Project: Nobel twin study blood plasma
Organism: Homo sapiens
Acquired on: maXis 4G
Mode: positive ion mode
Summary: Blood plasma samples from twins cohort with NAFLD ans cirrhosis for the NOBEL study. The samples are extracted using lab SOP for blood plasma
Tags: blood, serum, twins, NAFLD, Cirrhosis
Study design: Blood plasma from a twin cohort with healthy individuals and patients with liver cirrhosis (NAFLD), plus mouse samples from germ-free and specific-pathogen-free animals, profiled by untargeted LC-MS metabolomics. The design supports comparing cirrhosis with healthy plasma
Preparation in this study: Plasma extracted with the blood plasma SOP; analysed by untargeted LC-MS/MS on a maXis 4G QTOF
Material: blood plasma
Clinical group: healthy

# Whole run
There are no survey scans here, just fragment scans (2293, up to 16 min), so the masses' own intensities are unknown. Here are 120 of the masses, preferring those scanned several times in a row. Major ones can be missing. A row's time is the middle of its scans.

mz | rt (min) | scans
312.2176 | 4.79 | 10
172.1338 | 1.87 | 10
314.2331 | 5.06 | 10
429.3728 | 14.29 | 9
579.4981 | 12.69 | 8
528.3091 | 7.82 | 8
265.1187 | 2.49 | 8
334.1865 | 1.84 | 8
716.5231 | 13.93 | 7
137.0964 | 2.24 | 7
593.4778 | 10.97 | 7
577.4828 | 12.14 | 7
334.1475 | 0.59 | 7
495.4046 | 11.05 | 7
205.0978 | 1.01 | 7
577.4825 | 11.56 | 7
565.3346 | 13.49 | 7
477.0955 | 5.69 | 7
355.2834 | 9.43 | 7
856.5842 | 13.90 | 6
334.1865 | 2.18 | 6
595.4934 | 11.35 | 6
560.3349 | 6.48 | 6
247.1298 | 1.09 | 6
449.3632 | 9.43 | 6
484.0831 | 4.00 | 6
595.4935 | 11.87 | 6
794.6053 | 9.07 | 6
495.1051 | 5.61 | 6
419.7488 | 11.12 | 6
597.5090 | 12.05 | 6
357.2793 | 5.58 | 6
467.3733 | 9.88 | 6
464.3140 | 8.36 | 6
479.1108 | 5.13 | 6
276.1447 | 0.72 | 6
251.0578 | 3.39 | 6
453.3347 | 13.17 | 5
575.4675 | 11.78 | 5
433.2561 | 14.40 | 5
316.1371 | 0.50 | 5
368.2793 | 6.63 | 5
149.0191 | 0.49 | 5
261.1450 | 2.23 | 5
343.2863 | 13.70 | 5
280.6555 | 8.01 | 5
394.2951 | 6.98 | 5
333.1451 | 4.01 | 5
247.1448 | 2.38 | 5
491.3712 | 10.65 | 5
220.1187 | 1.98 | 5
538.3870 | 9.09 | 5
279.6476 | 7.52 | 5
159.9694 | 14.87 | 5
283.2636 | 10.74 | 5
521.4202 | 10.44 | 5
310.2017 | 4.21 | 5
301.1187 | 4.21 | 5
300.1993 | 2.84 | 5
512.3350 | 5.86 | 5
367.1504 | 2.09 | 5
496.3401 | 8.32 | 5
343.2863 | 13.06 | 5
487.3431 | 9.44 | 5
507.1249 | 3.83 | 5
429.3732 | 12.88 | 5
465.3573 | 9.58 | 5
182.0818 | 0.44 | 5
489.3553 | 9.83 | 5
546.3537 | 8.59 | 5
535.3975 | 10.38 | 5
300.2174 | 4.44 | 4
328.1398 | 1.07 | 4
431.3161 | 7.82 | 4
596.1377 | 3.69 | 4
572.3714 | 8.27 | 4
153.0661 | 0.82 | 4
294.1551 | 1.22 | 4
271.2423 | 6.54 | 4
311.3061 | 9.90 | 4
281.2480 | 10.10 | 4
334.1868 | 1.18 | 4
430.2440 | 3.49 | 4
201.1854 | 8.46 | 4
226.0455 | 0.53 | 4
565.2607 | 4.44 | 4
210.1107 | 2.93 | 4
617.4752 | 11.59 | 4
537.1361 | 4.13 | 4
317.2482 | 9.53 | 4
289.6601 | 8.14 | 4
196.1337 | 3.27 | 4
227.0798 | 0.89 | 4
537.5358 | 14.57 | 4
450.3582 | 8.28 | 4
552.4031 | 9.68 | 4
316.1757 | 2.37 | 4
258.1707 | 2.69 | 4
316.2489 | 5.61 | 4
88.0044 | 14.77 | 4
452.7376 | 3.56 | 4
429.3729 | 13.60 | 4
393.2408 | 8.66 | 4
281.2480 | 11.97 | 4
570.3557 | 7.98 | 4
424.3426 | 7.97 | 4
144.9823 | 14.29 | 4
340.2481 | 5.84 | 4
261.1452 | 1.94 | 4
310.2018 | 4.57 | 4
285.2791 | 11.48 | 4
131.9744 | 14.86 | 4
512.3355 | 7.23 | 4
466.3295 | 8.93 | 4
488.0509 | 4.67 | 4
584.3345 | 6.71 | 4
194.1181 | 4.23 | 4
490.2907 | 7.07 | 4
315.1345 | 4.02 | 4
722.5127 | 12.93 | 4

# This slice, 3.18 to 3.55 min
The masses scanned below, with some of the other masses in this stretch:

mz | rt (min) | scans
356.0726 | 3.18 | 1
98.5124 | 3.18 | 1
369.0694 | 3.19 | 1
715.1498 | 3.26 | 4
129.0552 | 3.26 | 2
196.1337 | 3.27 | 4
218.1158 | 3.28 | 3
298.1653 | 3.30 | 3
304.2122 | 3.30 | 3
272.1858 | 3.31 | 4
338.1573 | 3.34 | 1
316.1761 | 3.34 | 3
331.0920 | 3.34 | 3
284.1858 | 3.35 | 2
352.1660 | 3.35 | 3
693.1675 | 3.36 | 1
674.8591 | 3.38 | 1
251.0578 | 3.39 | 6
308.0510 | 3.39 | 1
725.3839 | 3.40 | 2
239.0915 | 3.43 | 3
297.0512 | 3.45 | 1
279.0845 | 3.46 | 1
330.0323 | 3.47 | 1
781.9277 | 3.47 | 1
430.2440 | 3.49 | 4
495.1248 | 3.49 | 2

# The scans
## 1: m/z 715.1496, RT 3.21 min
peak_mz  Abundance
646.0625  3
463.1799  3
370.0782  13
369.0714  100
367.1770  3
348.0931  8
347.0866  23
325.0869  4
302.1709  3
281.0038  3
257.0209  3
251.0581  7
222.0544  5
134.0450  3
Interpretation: Ion formula probably C32H28N4NaO14+. Another ion of the same compound would help confirm this. (p = 0.58).
Annotated peaks: 370.0782: C15H16NO10+; 348.0931: C13H18NO10+

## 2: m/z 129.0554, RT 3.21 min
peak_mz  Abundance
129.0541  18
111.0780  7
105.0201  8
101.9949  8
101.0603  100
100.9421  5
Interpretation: Ion formula probably C6H9O3+. A better scan would help confirm this. (p = 0.88).
Annotated peaks: 129.0541: C6H9O3+ precursor; 101.0603: C5H9O2+ (loss of CO)
Possible structures for C6H8O3 [M+H]+ (probability): Furaneol, CC1=C(O)C(=O)C(C)O1, p=0.12; 5-hydroxy-3,4-dimethyl-3H-furan-2-one, CC1=C(O)OC(=O)C1C, p=0.04; 3-ethenyl-1,4-dioxan-2-one, C=CC1OCCOC1=O, p=0.03; not listed, p=0.81

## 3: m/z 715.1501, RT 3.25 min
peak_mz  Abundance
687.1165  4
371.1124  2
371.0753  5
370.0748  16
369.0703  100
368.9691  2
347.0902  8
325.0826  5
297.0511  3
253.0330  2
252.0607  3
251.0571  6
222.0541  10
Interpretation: Ion C32H28N4NaO14+, likely [2M+Na]+ of C16H14N2O7; structure open. Another ion of the same compound would help confirm this. (p = 0.71).
Annotated peaks: 251.0571: C13H7N4O2+

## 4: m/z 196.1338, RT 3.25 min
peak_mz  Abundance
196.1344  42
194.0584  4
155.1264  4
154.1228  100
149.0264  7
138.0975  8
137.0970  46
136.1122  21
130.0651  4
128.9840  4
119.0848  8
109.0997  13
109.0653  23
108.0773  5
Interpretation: Ion formula C11H18NO2+; adduct and structure open. A better scan would help confirm this. (p = 0.97).
Annotated peaks: 196.1344: C11H18NO2+ precursor; 154.1228: C9H16NO+ (loss of C2H2O); 137.0970: C9H13O+ (loss of C2H5NO); 136.1122: C9H14N+ (loss of C2H4O2); 130.0651: C9H8N+; 119.0848: C9H11+ (loss of C2H7NO2); 109.0653: C7H9O+ (loss of C4H9NO)

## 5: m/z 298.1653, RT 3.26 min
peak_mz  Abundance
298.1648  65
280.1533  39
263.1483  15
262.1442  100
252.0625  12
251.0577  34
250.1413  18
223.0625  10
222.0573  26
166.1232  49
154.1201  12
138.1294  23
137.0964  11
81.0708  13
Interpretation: [M+H]+ of C15H23NO5, probably Streptovitacin A, CC1CC(C)(O)CC(C(O)CC2CC(=O)N=C(O)C2)C1=O.

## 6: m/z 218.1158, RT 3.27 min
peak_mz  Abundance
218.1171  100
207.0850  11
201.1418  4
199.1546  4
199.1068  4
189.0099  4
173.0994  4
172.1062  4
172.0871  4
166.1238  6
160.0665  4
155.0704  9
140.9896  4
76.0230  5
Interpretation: By mass alone: 172.0871 C10H10N3+. No confident formula. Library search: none.

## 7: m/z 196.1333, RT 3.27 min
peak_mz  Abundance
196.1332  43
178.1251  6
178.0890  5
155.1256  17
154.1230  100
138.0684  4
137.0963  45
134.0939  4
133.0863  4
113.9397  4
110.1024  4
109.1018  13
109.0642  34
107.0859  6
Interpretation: Ion formula C11H18NO2+; adduct and structure open. A better scan would help confirm this. (p = 0.97).
Annotated peaks: 196.1332: C11H18NO2+ precursor; 154.1230: C9H16NO+ (loss of C2H2O); 137.0963: C9H13O+ (loss of C2H5NO); 109.1018: C8H13+ (loss of C3H5NO2); 109.0642: C7H9O+ (loss of C4H9NO); 107.0859: C8H11+ (loss of C3H7NO2)

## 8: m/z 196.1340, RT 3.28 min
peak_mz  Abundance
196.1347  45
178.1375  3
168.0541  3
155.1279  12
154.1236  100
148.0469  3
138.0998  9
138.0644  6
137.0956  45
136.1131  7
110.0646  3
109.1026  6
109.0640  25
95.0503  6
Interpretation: Ion formula C11H18NO2+; adduct and structure open. A better scan would help confirm this. (p = 0.97).
Annotated peaks: 196.1347: C11H18NO2+ precursor; 154.1236: C9H16NO+ (loss of C2H2O); 137.0956: C9H13O+ (loss of C2H5NO); 136.1131: C9H14N+ (loss of C2H4O2); 95.0503: C6H7O+ (loss of C5H11NO)

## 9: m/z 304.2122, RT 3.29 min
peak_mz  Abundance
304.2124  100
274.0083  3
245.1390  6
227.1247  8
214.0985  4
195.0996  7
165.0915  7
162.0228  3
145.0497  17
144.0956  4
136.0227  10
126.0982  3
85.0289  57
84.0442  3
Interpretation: Ion formula C15H30NO5+; adduct and structure open. (p = 0.96).
Annotated peaks: 304.2124: C15H30NO5+ precursor; 245.1390: C12H21O5+ (loss of C3H9N); 165.0915: C10H13O2+; 145.0497: C6H9O4+ (loss of C9H21NO); 85.0289: C4H5O2+; 84.0442: C4H6NO+

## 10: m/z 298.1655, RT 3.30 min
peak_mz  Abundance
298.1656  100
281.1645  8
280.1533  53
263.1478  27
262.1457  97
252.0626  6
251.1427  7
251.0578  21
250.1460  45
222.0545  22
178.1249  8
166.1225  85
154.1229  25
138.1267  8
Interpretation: Ion formula C15H24NO5+; adduct and structure open. A better scan would help confirm this.

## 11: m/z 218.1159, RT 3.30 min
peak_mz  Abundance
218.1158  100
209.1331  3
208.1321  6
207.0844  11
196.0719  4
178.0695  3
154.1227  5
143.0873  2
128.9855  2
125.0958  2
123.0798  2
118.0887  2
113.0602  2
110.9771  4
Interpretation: Ion formula probably C11H17NNaO2+. Another ion of the same compound would help confirm this.

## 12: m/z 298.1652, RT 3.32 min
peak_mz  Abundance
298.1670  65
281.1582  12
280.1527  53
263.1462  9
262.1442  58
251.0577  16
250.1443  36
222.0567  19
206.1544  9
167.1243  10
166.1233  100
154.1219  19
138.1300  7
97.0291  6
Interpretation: Ion formula C15H24NO5+; adduct and structure open. A better scan would help confirm this. (p = 0.91).
Annotated peaks: 298.1670: C15H24NO5+ precursor; 262.1442: C15H20NO3+ (loss of 2 H2O); 250.1443: C14H20NO3+ (loss of CH4O2); 206.1544: C13H20NO+ (loss of C2H4O4); 166.1233: C10H16NO+ (loss of C5H8O4); 97.0291: C5H5O2+

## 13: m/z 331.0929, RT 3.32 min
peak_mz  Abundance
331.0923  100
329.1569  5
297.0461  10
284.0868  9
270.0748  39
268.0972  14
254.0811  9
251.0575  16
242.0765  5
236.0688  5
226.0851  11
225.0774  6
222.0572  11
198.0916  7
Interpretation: Ion formula probably C16H15N2O6+.

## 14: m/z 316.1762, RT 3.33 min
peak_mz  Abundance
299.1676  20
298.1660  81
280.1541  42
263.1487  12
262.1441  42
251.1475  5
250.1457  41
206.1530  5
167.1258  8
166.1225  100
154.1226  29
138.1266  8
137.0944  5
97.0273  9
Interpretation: Ion C15H26NO6+, likely [M+H]+ of C15H25NO6; structure open. (p = 0.85).
Annotated peaks: 298.1660: C15H24NO5+ (loss of H2O); 280.1541: C15H22NO4+ (loss of 2 H2O); 262.1441: C15H20NO3+ (loss of 3 H2O); 166.1225: C10H16NO+ (loss of C5H10O5); 154.1226: C9H16NO+ (loss of C6H10O5)
Possible structures for C15H25NO6 [M+H]+ (probability): O=C(CN1CC2(CCCCC2)CC1=O)C(O)C(O)C(O)CO (in silico), p=0.15; not listed, p=0.85

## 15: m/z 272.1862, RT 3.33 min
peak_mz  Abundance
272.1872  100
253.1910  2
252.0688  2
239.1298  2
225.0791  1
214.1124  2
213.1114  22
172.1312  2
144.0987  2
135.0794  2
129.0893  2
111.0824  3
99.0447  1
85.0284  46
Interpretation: Ion formula C14H26NO4+; adduct and structure open. A better scan would help confirm this. (p = 0.94).
Annotated peaks: 272.1872: C14H26NO4+ precursor; 85.0284: C4H5O2+ (loss of C10H21NO2)

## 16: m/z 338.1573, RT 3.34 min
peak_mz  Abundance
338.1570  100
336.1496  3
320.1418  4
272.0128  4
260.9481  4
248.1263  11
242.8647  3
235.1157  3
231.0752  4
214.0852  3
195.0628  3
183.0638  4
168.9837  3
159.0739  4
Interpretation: Elutes with scan 14, and the two masses fit one molecule, C15H25NO6, as [M+H]+ there and [M+Na]+ here. That would make the ion C15H25NNaO6+.

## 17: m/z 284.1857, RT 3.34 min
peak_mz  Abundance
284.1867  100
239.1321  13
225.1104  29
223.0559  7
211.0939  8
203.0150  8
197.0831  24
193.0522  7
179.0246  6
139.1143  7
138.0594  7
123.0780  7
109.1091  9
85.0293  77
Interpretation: Ion formula C15H26NO4+; adduct and structure open.

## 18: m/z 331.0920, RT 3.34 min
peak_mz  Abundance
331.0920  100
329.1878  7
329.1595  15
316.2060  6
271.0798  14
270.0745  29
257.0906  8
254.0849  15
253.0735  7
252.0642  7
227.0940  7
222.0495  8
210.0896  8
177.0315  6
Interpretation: Mass differences fit C2H2O3 to 257.0906. No confident formula. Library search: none.

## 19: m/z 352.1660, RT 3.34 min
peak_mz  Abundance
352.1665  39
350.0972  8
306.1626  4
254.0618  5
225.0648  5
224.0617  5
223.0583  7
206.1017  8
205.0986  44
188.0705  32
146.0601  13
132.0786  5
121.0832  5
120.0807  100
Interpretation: [M+H]+ of C20H21N3O3; a weak lead is H-phe-trp-oh, NC(Cc1ccccc1)C(=O)NC(Cc1c[nH]c2ccccc12)C(=O)O or something close to it. (p = 0.64). Likely class: Carboxylic acids and derivatives.
Annotated peaks: 352.1665: C20H22N3O3+ precursor; 188.0705: C11H10NO2+ (loss of C9H12N2O); 146.0601: C9H8NO+; 120.0807: C8H10N+

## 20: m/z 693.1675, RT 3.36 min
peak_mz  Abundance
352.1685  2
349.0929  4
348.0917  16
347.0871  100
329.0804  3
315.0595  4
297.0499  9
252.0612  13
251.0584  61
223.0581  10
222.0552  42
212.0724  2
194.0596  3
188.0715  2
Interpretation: Ion formula probably C32H29N4O14+. Another ion of the same compound would help confirm this. (p = 0.56).
Annotated peaks: 297.0499: C15H9N2O5+; 251.0584: C15H9NO3+•; 222.0552: C14H8NO2+

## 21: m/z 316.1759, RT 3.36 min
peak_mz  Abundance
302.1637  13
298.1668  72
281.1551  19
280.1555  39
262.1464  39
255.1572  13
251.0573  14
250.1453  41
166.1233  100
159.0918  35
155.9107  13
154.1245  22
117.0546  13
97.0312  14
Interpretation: Ion formula probably C15H26NO6+. (p = 0.80).
Annotated peaks: 298.1668: C15H24NO5+ (loss of H2O); 280.1555: C15H22NO4+ (loss of 2 H2O); 250.1453: C14H20NO3+; 166.1233: C10H16NO+ (loss of C5H10O5); 117.0546: C5H9O3+ (loss of C10H17NO3)

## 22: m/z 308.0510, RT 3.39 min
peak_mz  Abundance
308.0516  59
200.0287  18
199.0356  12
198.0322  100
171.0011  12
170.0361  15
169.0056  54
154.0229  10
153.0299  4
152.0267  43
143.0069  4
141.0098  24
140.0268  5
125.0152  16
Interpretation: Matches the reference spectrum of Clopidogrel carboxylic acid. Formula C15H14ClNO2S, ion [M+H]+, structure O=C(O)C(c1ccccc1Cl)N1CCc2sccc2C1. Stereochemistry is not determined.
Annotated peaks: 308.0516: C15H15ClNO2S+ precursor; 198.0322: C9H9ClNO2+ (loss of C6H6S); 170.0361: C8H9ClNO+ (loss of C7H6OS); 169.0056: C8H6ClO2+ (loss of C7H9NS); 152.0267: C8H7ClN+ (loss of C7H8O2S); 141.0098: C7H6ClO+ (loss of C8H9NOS); 140.0268: C7H7ClN+ (loss of C8H8O2S); 125.0152: C7H6Cl+ chlorobenzyl

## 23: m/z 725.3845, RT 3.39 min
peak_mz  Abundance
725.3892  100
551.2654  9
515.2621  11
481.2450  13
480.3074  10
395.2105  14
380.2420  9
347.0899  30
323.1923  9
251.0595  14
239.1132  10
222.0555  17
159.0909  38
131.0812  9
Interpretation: By mass alone: 131.0812 C5H11N2O2+. No confident formula. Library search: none.

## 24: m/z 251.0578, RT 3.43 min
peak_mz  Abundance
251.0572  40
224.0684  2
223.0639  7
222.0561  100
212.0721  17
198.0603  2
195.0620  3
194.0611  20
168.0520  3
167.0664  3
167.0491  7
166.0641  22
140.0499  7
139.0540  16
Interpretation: Ranked ion formulas (unconfirmed): C12H12ClN2O2+, score 0.38. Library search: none.

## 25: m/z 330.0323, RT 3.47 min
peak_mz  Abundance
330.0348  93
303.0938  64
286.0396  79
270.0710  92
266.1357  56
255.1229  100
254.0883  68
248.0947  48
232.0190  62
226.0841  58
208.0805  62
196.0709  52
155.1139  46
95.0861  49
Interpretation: Appears at about the same time as scan 22, and together they fit one molecule, C15H14ClNO2S, as [M+H]+ there and [M+Na]+ here. That would make the ion C15H14ClNNaO2S+.

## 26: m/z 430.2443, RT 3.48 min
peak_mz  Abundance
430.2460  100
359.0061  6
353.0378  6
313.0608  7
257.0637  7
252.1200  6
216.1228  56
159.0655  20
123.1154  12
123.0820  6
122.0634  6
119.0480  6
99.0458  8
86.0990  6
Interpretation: Ion formula probably C21H36NO8+. (p = 0.53).
Annotated peaks: 430.2460: C21H36NO8+ precursor; 216.1228: C10H18NO4+; 159.0655: C7H11O4+

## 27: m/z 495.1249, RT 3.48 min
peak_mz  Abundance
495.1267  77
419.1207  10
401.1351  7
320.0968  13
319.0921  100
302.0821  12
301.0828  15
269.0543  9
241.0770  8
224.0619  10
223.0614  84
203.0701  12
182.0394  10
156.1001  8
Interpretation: Mass differences fit C6H8O6 to 319.0921. No confident formula. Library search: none.

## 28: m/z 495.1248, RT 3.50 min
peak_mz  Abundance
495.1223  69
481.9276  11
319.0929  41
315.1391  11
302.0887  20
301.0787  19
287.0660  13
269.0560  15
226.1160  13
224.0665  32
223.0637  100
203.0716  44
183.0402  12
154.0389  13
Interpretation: Mass differences fit C6H8O6 to 319.0929. No confident formula. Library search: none.

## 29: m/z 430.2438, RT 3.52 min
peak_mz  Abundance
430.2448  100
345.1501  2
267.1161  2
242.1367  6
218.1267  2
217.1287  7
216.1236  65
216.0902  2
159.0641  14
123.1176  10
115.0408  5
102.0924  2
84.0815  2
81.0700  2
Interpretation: Ion formula probably C21H36NO8+. A better scan would help confirm this. (p = 0.79).
Annotated peaks: 430.2448: C21H36NO8+ precursor; 216.1236: C10H18NO4+; 123.1176: C9H15+

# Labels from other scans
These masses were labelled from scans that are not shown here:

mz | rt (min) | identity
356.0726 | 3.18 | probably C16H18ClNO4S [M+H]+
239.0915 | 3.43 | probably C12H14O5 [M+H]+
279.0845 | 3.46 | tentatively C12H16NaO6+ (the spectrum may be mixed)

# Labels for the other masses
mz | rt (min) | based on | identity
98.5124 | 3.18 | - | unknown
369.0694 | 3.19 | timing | probably [M+Na]+ of the molecule that gives 715.1498 (C16H14N2O7)
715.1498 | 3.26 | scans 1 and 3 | probably C16H14N2O7 [2M+Na]+
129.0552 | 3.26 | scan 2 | tentatively C6H9O3+
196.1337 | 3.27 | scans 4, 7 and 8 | probably C11H18NO2+
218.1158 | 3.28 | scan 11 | tentatively C11H17NNaO2+
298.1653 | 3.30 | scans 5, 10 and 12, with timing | likely Streptovitacin A, C15H23NO5 [M+H]+, though it may just be [M+H-H2O]+ of the molecule that gives 316.1761 (C15H25NO6)
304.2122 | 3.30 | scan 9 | C15H30NO5+
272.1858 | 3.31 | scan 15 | probably C14H26NO4+
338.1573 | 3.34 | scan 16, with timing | probably [M+Na]+ of the molecule that gives 316.1761 (C15H25NO6)
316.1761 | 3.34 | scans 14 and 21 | probably C15H25NO6 [M+H]+
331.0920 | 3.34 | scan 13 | tentatively C16H15N2O6+
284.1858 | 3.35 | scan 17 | probably C15H26NO4+
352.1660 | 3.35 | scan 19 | tentatively H-phe-trp-oh or an isomer, C20H21N3O3 [M+H]+
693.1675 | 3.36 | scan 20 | tentatively C32H29N4O14+
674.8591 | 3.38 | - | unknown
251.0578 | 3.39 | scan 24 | unknown
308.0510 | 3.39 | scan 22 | putatively Clopidogrel carboxylic acid, C15H14ClNO2S [M+H]+
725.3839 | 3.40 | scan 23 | unknown
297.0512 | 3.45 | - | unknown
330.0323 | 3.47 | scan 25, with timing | probably [M+Na]+ of the molecule that gives 308.0510 (putatively Clopidogrel carboxylic acid)
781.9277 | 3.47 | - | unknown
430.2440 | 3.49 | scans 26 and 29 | tentatively C21H36NO8+
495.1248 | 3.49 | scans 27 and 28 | unknown

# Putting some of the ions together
- At 3.26 min, 2 masses probably come from one molecule, C16H14N2O7: 715.1498 [2M+Na]+ and 369.0694 [M+Na]+.
- At 3.34 min, 2 masses probably come from one molecule, C15H25NO6: 316.1761 [M+H]+ and 338.1573 [M+Na]+.
- At 3.39 min, 2 masses probably come from one molecule, putatively Clopidogrel carboxylic acid (C15H14ClNO2S): 308.0510 [M+H]+ and 330.0323 [M+Na]+.